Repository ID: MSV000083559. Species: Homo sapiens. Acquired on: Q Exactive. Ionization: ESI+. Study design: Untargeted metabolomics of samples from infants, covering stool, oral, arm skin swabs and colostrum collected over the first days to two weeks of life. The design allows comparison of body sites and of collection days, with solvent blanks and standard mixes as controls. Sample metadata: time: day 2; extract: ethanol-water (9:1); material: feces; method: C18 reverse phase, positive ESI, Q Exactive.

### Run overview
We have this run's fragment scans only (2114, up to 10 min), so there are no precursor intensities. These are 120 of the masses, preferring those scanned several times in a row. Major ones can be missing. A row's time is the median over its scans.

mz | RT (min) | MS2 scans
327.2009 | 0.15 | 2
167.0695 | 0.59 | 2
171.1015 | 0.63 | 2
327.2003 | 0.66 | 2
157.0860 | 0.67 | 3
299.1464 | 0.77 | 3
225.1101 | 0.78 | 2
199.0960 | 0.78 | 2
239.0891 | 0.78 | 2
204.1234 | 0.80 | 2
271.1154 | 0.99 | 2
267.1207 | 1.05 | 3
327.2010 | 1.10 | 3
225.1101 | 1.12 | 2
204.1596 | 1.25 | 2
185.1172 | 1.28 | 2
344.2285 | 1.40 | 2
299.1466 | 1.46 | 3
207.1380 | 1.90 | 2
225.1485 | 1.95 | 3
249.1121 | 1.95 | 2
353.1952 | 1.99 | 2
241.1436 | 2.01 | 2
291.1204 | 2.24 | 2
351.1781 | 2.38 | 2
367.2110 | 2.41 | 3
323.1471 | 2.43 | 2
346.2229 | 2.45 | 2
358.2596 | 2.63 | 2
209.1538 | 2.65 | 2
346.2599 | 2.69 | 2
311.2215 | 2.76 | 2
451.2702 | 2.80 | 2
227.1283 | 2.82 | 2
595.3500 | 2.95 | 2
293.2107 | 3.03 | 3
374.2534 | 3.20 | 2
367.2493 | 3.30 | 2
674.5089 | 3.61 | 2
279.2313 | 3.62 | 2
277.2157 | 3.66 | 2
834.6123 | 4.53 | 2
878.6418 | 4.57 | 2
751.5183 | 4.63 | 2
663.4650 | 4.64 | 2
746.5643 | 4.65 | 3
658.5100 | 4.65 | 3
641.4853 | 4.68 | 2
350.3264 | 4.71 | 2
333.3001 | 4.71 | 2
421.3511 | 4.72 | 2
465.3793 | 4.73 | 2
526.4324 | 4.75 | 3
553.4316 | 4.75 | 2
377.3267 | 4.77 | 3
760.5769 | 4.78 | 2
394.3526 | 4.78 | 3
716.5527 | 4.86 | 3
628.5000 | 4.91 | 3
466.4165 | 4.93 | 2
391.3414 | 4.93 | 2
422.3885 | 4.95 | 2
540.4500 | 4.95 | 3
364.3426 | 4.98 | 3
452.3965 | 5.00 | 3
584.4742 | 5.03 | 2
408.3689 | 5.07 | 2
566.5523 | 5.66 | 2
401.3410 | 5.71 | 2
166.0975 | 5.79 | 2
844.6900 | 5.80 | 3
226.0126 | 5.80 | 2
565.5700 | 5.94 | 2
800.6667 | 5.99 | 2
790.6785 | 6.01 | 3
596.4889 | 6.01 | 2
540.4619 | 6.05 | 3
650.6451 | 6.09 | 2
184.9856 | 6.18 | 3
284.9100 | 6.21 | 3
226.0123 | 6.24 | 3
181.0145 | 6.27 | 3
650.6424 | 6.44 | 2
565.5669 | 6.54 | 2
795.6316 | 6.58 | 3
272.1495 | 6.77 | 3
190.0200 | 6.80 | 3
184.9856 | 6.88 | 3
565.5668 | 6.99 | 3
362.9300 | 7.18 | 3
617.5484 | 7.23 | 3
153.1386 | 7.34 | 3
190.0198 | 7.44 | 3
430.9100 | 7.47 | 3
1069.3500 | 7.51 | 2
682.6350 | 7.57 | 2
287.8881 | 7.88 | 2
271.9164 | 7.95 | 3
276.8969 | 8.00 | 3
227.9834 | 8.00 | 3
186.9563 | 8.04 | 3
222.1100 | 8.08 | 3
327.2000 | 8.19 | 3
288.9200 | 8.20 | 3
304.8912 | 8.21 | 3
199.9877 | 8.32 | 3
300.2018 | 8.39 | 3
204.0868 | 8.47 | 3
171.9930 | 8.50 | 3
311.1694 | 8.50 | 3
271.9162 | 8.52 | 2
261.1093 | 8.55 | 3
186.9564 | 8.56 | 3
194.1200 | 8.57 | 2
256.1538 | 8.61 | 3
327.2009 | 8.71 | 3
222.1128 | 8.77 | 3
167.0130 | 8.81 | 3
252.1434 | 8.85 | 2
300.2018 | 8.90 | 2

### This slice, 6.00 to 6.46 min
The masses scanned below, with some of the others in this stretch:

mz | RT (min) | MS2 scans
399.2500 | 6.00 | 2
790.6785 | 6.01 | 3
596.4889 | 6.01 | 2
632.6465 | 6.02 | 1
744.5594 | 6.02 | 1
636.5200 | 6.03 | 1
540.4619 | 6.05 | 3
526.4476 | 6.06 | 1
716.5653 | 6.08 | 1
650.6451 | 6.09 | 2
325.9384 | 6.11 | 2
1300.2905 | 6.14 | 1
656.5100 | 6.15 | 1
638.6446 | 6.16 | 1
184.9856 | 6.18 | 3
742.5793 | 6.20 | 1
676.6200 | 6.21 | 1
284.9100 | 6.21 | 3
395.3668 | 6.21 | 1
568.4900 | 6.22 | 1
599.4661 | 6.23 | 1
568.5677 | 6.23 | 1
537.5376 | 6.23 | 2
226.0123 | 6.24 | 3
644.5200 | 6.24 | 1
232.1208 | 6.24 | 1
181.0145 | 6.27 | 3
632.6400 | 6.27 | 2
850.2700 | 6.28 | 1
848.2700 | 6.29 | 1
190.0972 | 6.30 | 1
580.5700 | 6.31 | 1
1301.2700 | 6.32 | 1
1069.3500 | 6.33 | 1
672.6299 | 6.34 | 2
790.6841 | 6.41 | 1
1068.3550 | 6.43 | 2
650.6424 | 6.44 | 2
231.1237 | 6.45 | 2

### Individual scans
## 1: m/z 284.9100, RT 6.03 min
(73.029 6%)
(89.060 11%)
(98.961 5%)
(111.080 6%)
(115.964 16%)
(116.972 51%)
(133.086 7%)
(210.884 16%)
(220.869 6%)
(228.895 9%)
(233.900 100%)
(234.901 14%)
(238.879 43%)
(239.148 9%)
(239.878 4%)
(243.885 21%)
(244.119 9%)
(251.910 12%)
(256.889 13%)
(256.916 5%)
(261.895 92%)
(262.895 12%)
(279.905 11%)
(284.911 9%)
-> Likely inorganic or metal-containing ion. Confidence 0.80.

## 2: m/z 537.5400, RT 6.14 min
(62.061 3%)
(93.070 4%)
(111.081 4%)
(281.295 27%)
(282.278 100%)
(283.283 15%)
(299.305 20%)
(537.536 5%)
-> Likely N-[2-(hexadecanoylamino)ethyl]hexadecanamide, CCCCCCCCCCCCCCCC(=O)NCCNC(=O)CCCCCCCCCCCCCCC or a close isomer (C34H68N2O2, [M+H]+). Confidence 0.71.
Annotated peaks: 537.536 C34H69N2O2+ (precursor) | 299.305 C18H39N2O+ | 282.278 C18H36NO+ | 281.295 C18H37N2+

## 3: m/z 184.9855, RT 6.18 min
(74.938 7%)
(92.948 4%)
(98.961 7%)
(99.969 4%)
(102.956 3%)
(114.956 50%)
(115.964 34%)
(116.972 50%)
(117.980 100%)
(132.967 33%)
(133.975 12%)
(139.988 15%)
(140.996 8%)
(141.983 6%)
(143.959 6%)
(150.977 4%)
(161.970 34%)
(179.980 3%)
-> Likely inorganic or metal-containing ion. Confidence 0.80.

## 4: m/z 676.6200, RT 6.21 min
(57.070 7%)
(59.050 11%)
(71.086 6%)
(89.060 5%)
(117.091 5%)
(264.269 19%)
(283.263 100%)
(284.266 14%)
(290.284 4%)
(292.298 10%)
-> Probably Cer 41:0;O3, C41H83NO4, as [M+Na]+. Another ion of the same compound would help confirm this. Confidence 0.74.
Annotated peaks: 290.284 C20H36N+ | 283.263 C18H35O2+ | 264.269 C18H34N+ | 117.091 C6H13O2+ | 71.086 C5H11+ | 59.050 C3H7O+ | 57.070 C4H9+

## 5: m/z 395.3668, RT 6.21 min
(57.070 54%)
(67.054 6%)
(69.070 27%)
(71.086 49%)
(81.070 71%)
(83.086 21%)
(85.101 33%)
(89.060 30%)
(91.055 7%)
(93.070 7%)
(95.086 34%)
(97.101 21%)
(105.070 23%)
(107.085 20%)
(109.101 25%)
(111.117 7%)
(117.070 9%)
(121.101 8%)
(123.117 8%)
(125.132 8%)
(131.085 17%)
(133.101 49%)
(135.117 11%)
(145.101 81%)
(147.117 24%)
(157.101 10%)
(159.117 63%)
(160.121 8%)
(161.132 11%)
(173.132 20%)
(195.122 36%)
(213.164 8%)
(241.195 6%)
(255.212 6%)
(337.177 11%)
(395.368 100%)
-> C29H47+; most likely C29H50O2 as [M+H-2H2O]+. No structure assigned. Confidence 0.85.
Annotated peaks: 395.368 C29H47+ (precursor) | 255.212 C19H27+ (loss of C10H20) | 241.195 C18H25+ (loss of C11H22) | 213.164 C16H21+ (loss of C13H26) | 173.132 C13H17+ | 161.132 C12H17+ | 159.117 C12H15+ | 157.101 C12H13+ | 147.117 C11H15+ | 145.101 C11H13+ | 135.117 C10H15+ | 133.101 C10H13+ | 131.085 C10H11+ | 125.132 C9H17+ | 123.117 C9H15+ | 121.101 C9H13+ | 117.070 C9H9+ | 111.117 C8H15+ | 109.101 C8H13+ | 107.085 C8H11+ | 105.070 C8H9+ | 97.101 C7H13+ | 95.086 C7H11+ | 93.070 C7H9+ | 91.055 C7H7+ | 85.101 C6H13+ | 83.086 C6H11+ | 81.070 C6H9+ | 71.086 C5H11+ | 69.070 C5H9+ | 67.054 C5H7+ | 57.070 C4H9+

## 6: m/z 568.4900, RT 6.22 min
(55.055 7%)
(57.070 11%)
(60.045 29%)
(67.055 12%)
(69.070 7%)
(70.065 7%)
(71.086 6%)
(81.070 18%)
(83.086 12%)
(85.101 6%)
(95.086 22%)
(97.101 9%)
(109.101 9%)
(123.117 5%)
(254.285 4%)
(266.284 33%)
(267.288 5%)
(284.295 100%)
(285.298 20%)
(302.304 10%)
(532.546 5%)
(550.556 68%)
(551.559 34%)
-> Low-mass fragments fit 109.101 C8H13+, 97.101 C7H13+, 95.086 C7H11+, 85.101 C6H13+, 83.086 C6H11+, 81.070 C6H9+, 71.086 C5H11+, 70.065 C4H8N+, 69.070 C5H9+, 67.055 C5H7+, 60.045 C2H6NO+, 57.070 C4H9+, 55.055 C4H7+. Formula: undetermined. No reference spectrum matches.

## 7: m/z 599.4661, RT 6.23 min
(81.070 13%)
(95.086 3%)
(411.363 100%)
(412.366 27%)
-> C38H63O5+; most likely C38H62O5 as [M+H]+. No structure assigned. Confidence 0.79.
Annotated peaks: 411.363 C29H47O+ (loss of C9H16O4) | 81.070 C6H9+
Chance of each structure for C38H62O5 [M+H]+: 0.13 CCC(CCC(C)C1CCC2C3C(=O)C=C4CC(OC(=O)CCCCCCCC(=O)O)CCC4(C)C3CCC12C)C(C)C (in silico) | 0.06 CCCCCCCCCCCCC=CC12C(=O)OC3(C)OC4(C)OC(=O)C(=CC1CCCCCCCCCCCC)C4C32 | 0.81 other

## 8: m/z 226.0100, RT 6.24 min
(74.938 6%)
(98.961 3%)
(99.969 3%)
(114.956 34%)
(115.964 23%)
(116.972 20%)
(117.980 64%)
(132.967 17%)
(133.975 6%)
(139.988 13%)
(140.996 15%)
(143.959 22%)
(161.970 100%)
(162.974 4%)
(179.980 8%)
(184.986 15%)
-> Likely inorganic or metal-containing ion. Confidence 0.80.

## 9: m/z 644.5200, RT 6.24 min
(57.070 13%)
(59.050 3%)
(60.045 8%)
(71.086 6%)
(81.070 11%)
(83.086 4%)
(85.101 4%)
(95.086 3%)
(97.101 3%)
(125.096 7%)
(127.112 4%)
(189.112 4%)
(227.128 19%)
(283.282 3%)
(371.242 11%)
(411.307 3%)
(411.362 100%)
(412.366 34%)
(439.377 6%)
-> Low-mass fragments fit 81.070 C6H9+, 71.086 C5H11+, 60.045 C2H6NO+, 57.070 C4H9+. Formula: undetermined. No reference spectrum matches.

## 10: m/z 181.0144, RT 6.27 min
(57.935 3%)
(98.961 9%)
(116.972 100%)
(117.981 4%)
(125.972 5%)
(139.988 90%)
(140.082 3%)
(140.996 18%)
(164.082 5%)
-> Likely inorganic or metal-containing ion. Confidence 0.80.

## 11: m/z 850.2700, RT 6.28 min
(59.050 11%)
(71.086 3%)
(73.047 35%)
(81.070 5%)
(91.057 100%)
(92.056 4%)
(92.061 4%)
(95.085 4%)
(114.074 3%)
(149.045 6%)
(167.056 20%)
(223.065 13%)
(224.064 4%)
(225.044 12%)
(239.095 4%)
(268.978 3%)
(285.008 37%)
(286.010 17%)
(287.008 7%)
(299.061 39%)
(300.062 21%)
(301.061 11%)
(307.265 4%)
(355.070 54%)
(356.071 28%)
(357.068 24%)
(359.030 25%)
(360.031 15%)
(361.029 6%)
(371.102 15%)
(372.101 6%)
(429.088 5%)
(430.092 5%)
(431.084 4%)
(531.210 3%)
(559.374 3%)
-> Likely siloxane background ion. Confidence 0.95.

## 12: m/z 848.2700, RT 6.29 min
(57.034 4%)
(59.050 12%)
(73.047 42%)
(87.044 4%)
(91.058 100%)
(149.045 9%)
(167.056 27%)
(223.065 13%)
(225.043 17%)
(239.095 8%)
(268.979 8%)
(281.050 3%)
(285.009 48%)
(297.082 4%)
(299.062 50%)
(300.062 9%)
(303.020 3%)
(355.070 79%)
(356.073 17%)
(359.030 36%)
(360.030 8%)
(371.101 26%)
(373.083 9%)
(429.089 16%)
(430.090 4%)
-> Likely siloxane background ion. Confidence 0.95.

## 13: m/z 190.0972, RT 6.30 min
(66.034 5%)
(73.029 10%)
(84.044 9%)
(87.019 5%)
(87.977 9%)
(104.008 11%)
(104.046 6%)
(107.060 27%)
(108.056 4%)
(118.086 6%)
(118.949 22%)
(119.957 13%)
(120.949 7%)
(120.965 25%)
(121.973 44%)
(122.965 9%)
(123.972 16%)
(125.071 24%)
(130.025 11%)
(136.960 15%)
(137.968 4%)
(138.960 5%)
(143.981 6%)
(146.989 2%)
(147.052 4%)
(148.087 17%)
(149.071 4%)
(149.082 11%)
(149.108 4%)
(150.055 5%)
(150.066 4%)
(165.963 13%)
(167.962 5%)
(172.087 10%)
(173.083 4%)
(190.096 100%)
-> Mass differences fit H2O to 172.087, C2H2O to 148.087. Low-mass fragments fit 107.060 C6H7N2+, 84.044 C4H6NO+, 66.034 C4H4N+. Formula: undetermined. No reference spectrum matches.

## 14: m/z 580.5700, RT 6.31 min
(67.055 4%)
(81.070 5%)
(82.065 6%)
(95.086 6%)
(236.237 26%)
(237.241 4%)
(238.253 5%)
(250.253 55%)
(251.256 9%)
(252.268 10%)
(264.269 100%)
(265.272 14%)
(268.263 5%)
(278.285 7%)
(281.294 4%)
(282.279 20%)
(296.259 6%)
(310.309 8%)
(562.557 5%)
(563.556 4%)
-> C37H74NO3+; most likely C37H73NO3 as [M+H]+. No structure assigned. Confidence 0.99.
Annotated peaks: 562.557 C37H72NO2+ (loss of H2O) | 310.309 C20H40NO+ | 296.259 C18H34NO2+ | 282.279 C18H36NO+ | 278.285 C19H36N+ | 268.263 C17H34NO+ | 264.269 C18H34N+ | 252.268 C17H34N+ | 250.253 C17H32N+ | 238.253 C16H32N+ | 236.237 C16H30N+ | 95.086 C7H11+ | 82.065 C5H8N+ | 81.070 C6H9+ | 67.055 C5H7+

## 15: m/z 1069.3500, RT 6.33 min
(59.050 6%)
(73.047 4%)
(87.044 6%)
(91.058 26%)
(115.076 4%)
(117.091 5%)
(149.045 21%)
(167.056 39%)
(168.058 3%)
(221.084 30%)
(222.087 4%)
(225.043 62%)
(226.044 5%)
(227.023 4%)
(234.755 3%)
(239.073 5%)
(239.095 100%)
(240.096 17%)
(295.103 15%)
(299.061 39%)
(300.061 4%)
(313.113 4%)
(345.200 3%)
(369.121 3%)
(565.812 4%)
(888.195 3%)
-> Likely siloxane background ion. Confidence 0.95.

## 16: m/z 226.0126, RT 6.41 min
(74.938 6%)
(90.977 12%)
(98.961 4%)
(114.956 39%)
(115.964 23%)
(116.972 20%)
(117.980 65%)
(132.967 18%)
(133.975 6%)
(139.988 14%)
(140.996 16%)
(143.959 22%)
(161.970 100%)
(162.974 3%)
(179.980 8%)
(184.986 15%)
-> Likely inorganic or metal-containing ion. Confidence 0.80.

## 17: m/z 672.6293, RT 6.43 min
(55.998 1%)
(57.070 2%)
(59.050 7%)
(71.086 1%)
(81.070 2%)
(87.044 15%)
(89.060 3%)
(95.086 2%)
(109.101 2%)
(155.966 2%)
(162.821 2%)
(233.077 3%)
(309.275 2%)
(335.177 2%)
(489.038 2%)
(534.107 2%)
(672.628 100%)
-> A weak lead: Cer 42:1;O2, C42H83NO3, [M+Na]+. Another ion of the same compound would help confirm this. Confidence 0.55.
Annotated peaks: 672.628 C42H83NNaO3+ (precursor) | 309.275 C18H38NaO2+ | 109.101 C8H13+ | 95.086 C7H11+ | 87.044 C4H7O2+ | 81.070 C6H9+ | 71.086 C5H11+ | 59.050 C3H7O+ | 57.070 C4H9+

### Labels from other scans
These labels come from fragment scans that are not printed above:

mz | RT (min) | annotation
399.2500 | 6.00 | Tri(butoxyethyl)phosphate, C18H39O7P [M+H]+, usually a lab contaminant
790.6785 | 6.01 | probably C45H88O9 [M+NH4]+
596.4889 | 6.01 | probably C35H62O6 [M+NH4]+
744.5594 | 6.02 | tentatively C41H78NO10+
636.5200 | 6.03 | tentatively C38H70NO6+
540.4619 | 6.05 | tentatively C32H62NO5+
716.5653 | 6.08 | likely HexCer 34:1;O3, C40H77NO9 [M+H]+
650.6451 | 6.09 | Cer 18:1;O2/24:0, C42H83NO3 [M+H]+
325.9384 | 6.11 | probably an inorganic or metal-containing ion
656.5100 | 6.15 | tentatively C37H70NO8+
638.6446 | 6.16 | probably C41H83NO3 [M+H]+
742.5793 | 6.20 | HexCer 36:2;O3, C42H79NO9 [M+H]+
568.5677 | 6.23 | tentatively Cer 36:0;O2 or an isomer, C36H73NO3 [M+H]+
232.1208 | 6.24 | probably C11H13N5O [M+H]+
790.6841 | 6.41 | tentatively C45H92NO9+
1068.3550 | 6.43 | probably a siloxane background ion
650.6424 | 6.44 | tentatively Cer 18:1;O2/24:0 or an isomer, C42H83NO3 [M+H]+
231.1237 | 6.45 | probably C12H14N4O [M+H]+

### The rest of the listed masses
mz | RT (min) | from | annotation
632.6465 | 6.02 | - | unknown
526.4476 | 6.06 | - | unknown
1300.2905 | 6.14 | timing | probably [2M+H]+ of the molecule that gives 650.6451 (Cer 18:1;O2/24:0)
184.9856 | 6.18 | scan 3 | probably an inorganic or metal-containing ion
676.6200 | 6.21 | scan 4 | likely Cer 41:0;O3, C41H83NO4 [M+Na]+
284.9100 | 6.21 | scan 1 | probably an inorganic or metal-containing ion
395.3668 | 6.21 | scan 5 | probably C29H50O2 [M+H-2H2O]+
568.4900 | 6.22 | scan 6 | unknown
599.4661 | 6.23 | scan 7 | probably C38H62O5 [M+H]+
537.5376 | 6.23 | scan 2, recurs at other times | likely N-[2-(hexadecanoylamino)ethyl]hexadecanamide or an isomer, C34H68N2O2 [M+H]+, usually a lab contaminant (perhaps background, or a peak's tail)
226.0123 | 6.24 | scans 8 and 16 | probably an inorganic or metal-containing ion
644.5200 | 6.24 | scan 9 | unknown
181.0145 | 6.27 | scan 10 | probably an inorganic or metal-containing ion
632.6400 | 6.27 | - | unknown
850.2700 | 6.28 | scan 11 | probably a siloxane background ion
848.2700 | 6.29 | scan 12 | probably a siloxane background ion
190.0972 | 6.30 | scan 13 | unknown
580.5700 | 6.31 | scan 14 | probably C37H73NO3 [M+H]+
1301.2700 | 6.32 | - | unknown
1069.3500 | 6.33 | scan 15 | probably a siloxane background ion
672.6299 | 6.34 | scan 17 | tentatively Cer 42:1;O2, C42H83NO3 [M+Na]+

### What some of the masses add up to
- At 6.09 min, 2 masses probably come from one molecule, Cer 18:1;O2/24:0 (C42H83NO3): 650.6451 [M+H]+ and 1300.2905 [2M+H]+.